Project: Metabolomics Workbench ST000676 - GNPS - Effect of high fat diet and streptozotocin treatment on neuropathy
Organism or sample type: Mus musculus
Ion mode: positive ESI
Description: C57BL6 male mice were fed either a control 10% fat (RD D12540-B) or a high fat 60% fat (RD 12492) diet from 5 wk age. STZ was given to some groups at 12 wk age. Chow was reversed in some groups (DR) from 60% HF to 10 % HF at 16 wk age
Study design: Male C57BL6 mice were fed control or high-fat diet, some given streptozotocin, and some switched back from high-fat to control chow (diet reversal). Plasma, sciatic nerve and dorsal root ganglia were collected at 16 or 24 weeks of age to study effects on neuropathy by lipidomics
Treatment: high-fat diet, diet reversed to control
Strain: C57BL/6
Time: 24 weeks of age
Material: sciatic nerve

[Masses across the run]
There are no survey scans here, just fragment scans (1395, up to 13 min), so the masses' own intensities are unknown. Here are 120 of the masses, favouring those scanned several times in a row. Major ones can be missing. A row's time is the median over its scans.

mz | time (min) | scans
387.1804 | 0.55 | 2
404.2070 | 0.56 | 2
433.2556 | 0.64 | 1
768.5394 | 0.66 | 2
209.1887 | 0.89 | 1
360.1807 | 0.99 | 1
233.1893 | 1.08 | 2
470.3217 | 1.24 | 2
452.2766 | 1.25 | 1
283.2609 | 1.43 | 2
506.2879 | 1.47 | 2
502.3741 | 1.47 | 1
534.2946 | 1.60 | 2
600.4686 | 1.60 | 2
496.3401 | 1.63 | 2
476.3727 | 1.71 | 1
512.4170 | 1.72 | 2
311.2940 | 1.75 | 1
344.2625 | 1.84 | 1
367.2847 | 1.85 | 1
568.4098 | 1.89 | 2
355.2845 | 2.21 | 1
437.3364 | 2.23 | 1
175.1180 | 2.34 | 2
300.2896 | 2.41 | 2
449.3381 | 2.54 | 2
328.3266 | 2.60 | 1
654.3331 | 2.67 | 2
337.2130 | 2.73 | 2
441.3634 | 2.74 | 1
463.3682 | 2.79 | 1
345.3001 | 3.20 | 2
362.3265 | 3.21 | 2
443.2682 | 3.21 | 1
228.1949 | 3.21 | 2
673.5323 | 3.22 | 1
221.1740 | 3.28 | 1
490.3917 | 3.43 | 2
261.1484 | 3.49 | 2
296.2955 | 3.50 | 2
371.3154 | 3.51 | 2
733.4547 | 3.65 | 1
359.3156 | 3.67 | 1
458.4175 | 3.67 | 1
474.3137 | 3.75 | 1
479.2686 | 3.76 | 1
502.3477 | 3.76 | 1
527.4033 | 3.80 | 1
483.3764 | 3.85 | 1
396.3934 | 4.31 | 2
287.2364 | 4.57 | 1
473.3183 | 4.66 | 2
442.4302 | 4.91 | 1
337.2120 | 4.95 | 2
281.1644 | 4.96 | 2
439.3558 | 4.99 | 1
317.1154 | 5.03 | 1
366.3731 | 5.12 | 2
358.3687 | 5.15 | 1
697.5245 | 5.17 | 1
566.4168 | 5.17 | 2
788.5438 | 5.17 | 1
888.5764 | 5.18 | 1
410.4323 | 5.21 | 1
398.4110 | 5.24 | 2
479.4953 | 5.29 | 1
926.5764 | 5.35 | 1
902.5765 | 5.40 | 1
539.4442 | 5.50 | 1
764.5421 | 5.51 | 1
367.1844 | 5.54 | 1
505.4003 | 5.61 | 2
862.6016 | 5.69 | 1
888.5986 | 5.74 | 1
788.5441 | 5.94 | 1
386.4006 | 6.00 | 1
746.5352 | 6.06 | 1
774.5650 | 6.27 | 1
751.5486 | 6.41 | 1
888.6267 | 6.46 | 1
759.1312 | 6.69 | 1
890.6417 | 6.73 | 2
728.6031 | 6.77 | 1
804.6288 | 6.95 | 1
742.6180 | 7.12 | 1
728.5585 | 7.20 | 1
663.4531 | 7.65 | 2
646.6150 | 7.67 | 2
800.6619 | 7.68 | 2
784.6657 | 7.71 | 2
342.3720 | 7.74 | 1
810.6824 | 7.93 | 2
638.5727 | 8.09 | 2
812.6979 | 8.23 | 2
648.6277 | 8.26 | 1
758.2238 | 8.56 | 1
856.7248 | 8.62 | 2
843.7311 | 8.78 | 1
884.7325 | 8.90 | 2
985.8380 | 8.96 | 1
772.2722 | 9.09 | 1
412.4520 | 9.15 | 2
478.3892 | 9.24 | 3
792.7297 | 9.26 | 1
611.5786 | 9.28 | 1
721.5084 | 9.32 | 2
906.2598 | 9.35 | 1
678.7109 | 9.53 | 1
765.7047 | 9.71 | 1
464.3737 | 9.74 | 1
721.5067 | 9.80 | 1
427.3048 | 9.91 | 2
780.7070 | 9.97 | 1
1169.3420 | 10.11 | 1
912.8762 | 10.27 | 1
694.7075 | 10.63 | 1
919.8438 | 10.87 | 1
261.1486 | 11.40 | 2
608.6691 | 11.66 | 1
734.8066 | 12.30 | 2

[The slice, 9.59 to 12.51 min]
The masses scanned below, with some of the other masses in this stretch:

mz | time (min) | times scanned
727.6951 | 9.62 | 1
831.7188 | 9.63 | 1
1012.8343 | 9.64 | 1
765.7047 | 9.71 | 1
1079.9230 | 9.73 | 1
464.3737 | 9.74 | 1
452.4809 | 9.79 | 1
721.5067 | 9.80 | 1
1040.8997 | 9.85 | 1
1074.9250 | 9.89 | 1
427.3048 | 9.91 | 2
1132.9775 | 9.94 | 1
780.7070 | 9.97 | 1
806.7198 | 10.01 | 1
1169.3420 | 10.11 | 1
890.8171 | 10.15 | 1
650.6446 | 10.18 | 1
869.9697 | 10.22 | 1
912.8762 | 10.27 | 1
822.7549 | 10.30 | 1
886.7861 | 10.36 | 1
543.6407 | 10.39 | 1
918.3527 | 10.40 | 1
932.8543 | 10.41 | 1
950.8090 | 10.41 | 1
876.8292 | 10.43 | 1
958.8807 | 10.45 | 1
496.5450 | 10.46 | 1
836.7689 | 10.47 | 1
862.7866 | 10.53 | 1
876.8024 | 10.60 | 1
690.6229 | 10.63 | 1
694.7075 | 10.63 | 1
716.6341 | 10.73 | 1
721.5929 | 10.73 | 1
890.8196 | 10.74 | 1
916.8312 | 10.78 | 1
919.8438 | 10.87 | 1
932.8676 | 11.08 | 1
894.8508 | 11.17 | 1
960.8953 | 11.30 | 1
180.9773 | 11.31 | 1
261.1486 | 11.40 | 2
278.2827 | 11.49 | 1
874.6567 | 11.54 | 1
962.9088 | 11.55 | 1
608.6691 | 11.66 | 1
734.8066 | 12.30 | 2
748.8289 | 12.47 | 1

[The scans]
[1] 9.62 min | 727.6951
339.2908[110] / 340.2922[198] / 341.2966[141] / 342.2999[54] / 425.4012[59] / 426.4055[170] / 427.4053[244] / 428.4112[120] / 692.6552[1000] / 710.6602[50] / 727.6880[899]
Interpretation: Losses from the precursor: H2O + NH3 to 692.6552. Candidate ion formulas, none certain: C44H91N2O5+, score 0.11.

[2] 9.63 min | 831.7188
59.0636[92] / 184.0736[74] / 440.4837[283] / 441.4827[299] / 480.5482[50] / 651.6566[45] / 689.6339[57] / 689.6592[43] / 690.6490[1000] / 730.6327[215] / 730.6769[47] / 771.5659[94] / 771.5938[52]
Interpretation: Best ion formula, uncertain: C51H95N2O6+. Another ion of the same compound would help confirm this. (p = 0.74).
Annotated peaks:
  440.4837 = C29H62NO+
  480.5482 = C33H70N+
  651.6566 = C45H83N2+
  730.6327 = C46H84NO5+

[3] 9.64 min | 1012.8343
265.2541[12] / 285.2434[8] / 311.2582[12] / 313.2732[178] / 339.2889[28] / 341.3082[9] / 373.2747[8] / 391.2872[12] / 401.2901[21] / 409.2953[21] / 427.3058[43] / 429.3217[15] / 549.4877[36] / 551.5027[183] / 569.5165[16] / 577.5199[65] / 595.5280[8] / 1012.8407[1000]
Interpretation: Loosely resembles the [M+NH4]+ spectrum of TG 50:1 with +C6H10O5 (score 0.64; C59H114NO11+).

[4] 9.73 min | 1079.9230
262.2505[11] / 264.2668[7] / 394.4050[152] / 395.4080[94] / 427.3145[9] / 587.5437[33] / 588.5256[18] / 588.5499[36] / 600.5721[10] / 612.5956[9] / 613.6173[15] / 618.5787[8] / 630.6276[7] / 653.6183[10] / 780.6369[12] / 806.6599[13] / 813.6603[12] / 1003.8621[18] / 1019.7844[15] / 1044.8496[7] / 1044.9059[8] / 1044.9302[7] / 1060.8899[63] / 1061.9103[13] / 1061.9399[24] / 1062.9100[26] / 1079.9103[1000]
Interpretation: Best ion formula, uncertain: C64H123N2O10+. Another ion of the same compound would help confirm this.

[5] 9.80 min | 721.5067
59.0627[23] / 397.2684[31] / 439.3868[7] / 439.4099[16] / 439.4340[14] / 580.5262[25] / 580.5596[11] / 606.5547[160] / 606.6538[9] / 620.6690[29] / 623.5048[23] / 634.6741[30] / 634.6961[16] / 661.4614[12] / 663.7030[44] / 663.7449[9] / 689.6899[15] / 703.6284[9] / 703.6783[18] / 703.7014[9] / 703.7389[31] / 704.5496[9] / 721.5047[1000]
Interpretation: Best ion formula, uncertain: C44H70N2O4P+. Another ion of the same compound would help confirm this.

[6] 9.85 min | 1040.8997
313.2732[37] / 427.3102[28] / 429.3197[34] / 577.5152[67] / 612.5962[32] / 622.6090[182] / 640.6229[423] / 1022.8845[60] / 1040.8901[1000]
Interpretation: [M+H]+ of C62H119NO10; a weak lead is CCCCCCCCCCCC=CC(O)C(COC1OC(CO)C(O)C(O)C1OC(=O)CCCCCCCCCCCCCCCCCCCCCCCCC)NC(=O)C(O)CCCCCCCCCCCC or something close to it. What was isolated is the M+2 isotope of that ion. (p = 0.52)

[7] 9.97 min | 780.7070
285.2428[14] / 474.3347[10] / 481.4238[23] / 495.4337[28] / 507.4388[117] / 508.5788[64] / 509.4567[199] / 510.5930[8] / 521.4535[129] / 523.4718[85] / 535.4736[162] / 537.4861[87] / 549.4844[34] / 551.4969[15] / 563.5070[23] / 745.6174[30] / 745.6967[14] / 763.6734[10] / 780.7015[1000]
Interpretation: The ion is C48H94NO6+. (p = 1.00). Class: Glycerolipids.
Annotated peaks:
  285.2428 = C17H33O3+
  481.4238 = C30H57O4+
  507.4388 = C32H59O4+
  508.5788 = C35H74N+
  509.4567 = C32H61O4+
  521.4535 = C33H61O4+
  523.4718 = C33H63O4+
  535.4736 = C34H63O4+
  537.4861 = C34H65O4+
  549.4844 = C35H65O4+
  563.5070 = C36H67O4+
  780.7015 = precursor

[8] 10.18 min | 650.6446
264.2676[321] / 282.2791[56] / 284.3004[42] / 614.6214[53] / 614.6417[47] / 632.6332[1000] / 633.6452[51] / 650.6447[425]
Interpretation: Fragments are those of a ceramide. Mass fits Cer 18:1;O2/24:0, C42H83NO3, as [M+H]+. Double-bond positions are not determined.
Annotated peaks:
  264.2676 = C18H34N+
  282.2791 = C18H36NO+
  614.6214 = C42H80NO+
  632.6332 = C42H82NO2+
  650.6447 = precursor

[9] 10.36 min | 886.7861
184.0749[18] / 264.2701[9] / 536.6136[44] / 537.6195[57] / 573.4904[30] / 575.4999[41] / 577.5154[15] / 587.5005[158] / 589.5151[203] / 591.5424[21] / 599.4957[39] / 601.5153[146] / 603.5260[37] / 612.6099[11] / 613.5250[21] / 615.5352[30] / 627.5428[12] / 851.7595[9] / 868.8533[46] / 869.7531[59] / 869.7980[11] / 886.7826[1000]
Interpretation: The ion is C56H104NO6+. (p = 1.00).
Annotated peaks:
  184.0749 = C12H10NO+
  264.2701 = C18H34N+
  536.6136 = C37H78N+
  573.4904 = C37H65O4+
  575.4999 = C37H67O4+
  577.5154 = C37H69O4+
  587.5005 = C38H67O4+
  589.5151 = C38H69O4+
  601.5153 = C39H69O4+
  603.5260 = C38H69NO4+•
  612.6099 = C42H78NO+
  615.5352 = C40H71O4+
  869.7531 = C56H101O6+
  886.7826 = precursor

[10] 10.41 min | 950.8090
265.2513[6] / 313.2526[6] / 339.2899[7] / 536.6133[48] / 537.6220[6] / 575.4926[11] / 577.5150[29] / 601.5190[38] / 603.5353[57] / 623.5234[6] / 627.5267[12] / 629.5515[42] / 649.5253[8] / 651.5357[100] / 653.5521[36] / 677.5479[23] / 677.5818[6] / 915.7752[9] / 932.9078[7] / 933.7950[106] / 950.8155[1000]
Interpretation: The ion is C61H108NO6+. (p = 1.00).
Annotated peaks:
  265.2513 = C18H33O+
  313.2526 = C22H33O+
  339.2899 = C21H39O3+
  536.6133 = C37H78N+
  575.4926 = C36H65NO4+•
  577.5150 = C37H69O4+
  601.5190 = C39H69O4+
  603.5353 = C39H71O4+
  623.5234 = C38H71O6+
  629.5515 = C41H73O4+
  651.5357 = C43H71O4+
  653.5521 = C43H73O4+
  677.5479 = C45H73O4+
  677.5818 = C46H77O3+
  915.7752 = C61H103O5+
  933.7950 = C61H105O6+
  950.8155 = precursor

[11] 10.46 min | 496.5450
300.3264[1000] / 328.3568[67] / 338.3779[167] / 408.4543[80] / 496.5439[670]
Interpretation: The ion is C33H70NO+. (p = 0.96).
Annotated peaks:
  300.3264 = C19H42NO+
  328.3568 = C21H46NO+
  338.3779 = C23H48N+
  408.4543 = C28H58N+
  496.5439 = precursor

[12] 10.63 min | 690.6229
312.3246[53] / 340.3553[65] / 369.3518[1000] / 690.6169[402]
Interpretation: The ion is C47H80NO2+. (p = 1.00). Class: Steroids and steroid derivatives.
Annotated peaks:
  312.3246 = C20H42NO+
  340.3553 = C22H46NO+
  369.3518 = C27H45+
  690.6169 = precursor

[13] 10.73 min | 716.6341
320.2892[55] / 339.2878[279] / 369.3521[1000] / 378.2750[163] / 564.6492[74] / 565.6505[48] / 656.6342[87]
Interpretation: Level 3: CE 22:5 | C49H78O2 | [M+NH4]+. The chain is known only by its carbons and double bonds.
Annotated peaks:
  369.3521 = C27H45+

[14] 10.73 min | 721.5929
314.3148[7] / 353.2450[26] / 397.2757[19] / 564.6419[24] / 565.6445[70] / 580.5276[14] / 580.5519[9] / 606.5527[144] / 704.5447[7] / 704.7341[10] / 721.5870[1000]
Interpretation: Elutes with scan 13, and together they fit one molecule, C49H78O2, as [M+NH4]+ there and [M+Na]+ here. So this ion is probably C49H78NaO2+.

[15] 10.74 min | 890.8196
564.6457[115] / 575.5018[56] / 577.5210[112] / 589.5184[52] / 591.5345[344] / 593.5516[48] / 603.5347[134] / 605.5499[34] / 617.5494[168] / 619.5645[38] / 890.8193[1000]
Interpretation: The ion is C56H108NO6+. (p = 1.00). Class: Glycerolipids.
Annotated peaks:
  564.6457 = C39H82N+
  575.5018 = C37H67O4+
  577.5210 = C37H69O4+
  589.5184 = C38H69O4+
  591.5345 = C38H71O4+
  593.5516 = C38H73O4+
  603.5347 = C39H71O4+
  605.5499 = C39H73O4+
  617.5494 = C40H73O4+
  619.5645 = C40H75O4+
  890.8193 = precursor

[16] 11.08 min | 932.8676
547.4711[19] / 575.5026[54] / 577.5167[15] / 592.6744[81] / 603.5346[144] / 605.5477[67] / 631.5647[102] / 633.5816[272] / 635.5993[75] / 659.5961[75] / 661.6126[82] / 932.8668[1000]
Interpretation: The ion is C59H114NO6+. (p = 1.00). Class: Glycerolipids.
Annotated peaks:
  547.4711 = C35H63O4+
  575.5026 = C37H67O4+
  577.5167 = C37H69O4+
  592.6744 = C41H86N+
  603.5346 = C39H71O4+
  605.5477 = C39H73O4+
  631.5647 = C41H75O4+
  633.5816 = C41H77O4+
  635.5993 = C41H79O4+
  659.5961 = C43H79O4+
  661.6126 = C43H81O4+
  932.8668 = precursor

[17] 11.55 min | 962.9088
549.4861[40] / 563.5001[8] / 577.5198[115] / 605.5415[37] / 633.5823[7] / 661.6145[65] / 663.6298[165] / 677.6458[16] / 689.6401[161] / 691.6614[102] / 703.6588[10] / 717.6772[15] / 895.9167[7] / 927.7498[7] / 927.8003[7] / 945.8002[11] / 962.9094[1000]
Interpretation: The ion is C61H120NO6+. (p = 1.00). Class: Glycerolipids.
Annotated peaks:
  549.4861 = C35H65O4+
  563.5001 = C36H67O4+
  577.5198 = C37H69O4+
  605.5415 = C38H71NO4+•
  633.5823 = C41H77O4+
  661.6145 = C43H81O4+
  663.6298 = C43H83O4+
  677.6458 = C44H85O4+
  689.6401 = C45H85O4+
  691.6614 = C45H87O4+
  703.6588 = C46H87O4+
  717.6772 = C47H89O4+
  962.9094 = precursor

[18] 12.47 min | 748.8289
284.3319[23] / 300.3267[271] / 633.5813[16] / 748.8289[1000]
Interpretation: Candidate ion formulas, none certain: C51H106NO+, score 0.71. Under C51H106NO+: peaks explained: 300.3267 C19H42NO+, 284.3319 C19H42N+.

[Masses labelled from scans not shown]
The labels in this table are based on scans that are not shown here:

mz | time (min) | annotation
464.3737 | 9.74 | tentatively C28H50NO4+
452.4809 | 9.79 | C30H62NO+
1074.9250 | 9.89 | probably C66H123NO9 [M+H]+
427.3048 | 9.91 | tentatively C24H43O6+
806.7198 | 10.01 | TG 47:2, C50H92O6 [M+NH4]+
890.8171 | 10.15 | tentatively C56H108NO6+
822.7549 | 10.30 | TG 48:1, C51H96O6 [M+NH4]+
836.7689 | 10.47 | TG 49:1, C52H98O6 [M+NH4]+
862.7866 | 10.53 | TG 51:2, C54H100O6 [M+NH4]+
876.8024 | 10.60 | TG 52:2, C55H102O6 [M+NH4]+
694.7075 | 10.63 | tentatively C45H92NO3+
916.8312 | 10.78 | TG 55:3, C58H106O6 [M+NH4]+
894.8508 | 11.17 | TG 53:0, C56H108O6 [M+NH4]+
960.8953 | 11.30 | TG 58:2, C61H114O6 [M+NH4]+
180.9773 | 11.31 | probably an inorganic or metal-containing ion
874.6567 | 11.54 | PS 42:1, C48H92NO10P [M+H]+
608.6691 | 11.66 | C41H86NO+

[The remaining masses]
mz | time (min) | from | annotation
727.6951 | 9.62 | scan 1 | unknown
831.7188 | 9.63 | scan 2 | tentatively C51H95N2O6+
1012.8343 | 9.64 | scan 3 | unknown
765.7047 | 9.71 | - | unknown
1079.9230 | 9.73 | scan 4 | tentatively C64H123N2O10+
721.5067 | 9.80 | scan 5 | tentatively C44H70N2O4P+
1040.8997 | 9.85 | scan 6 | perhaps an isotope peak of C62H120NO10+
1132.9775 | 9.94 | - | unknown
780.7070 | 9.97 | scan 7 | C48H94NO6+
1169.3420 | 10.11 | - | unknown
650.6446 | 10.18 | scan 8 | Cer 18:1;O2/24:0, C42H83NO3 [M+H]+
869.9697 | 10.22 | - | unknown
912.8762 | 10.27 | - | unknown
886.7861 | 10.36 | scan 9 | C56H104NO6+
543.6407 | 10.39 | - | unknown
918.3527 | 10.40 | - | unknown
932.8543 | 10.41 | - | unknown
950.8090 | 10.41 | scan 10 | C61H108NO6+
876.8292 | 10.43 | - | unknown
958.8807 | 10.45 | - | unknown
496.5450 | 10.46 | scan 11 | C33H70NO+
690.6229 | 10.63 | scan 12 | C47H80NO2+
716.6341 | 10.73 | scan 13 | CE 22:5, C49H78O2 [M+NH4]+
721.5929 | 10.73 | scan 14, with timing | probably [M+Na]+ of the molecule that gives 716.6341 (CE 22:5)
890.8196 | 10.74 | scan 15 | C56H108NO6+
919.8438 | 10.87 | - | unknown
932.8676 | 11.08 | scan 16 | C59H114NO6+
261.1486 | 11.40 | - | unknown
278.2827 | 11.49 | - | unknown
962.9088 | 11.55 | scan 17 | C61H120NO6+
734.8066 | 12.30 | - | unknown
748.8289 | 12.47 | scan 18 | unknown

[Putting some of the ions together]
- At 10.73 min, 2 masses probably come from one molecule, CE 22:5 (C49H78O2): 716.6341 [M+NH4]+ and 721.5929 [M+Na]+.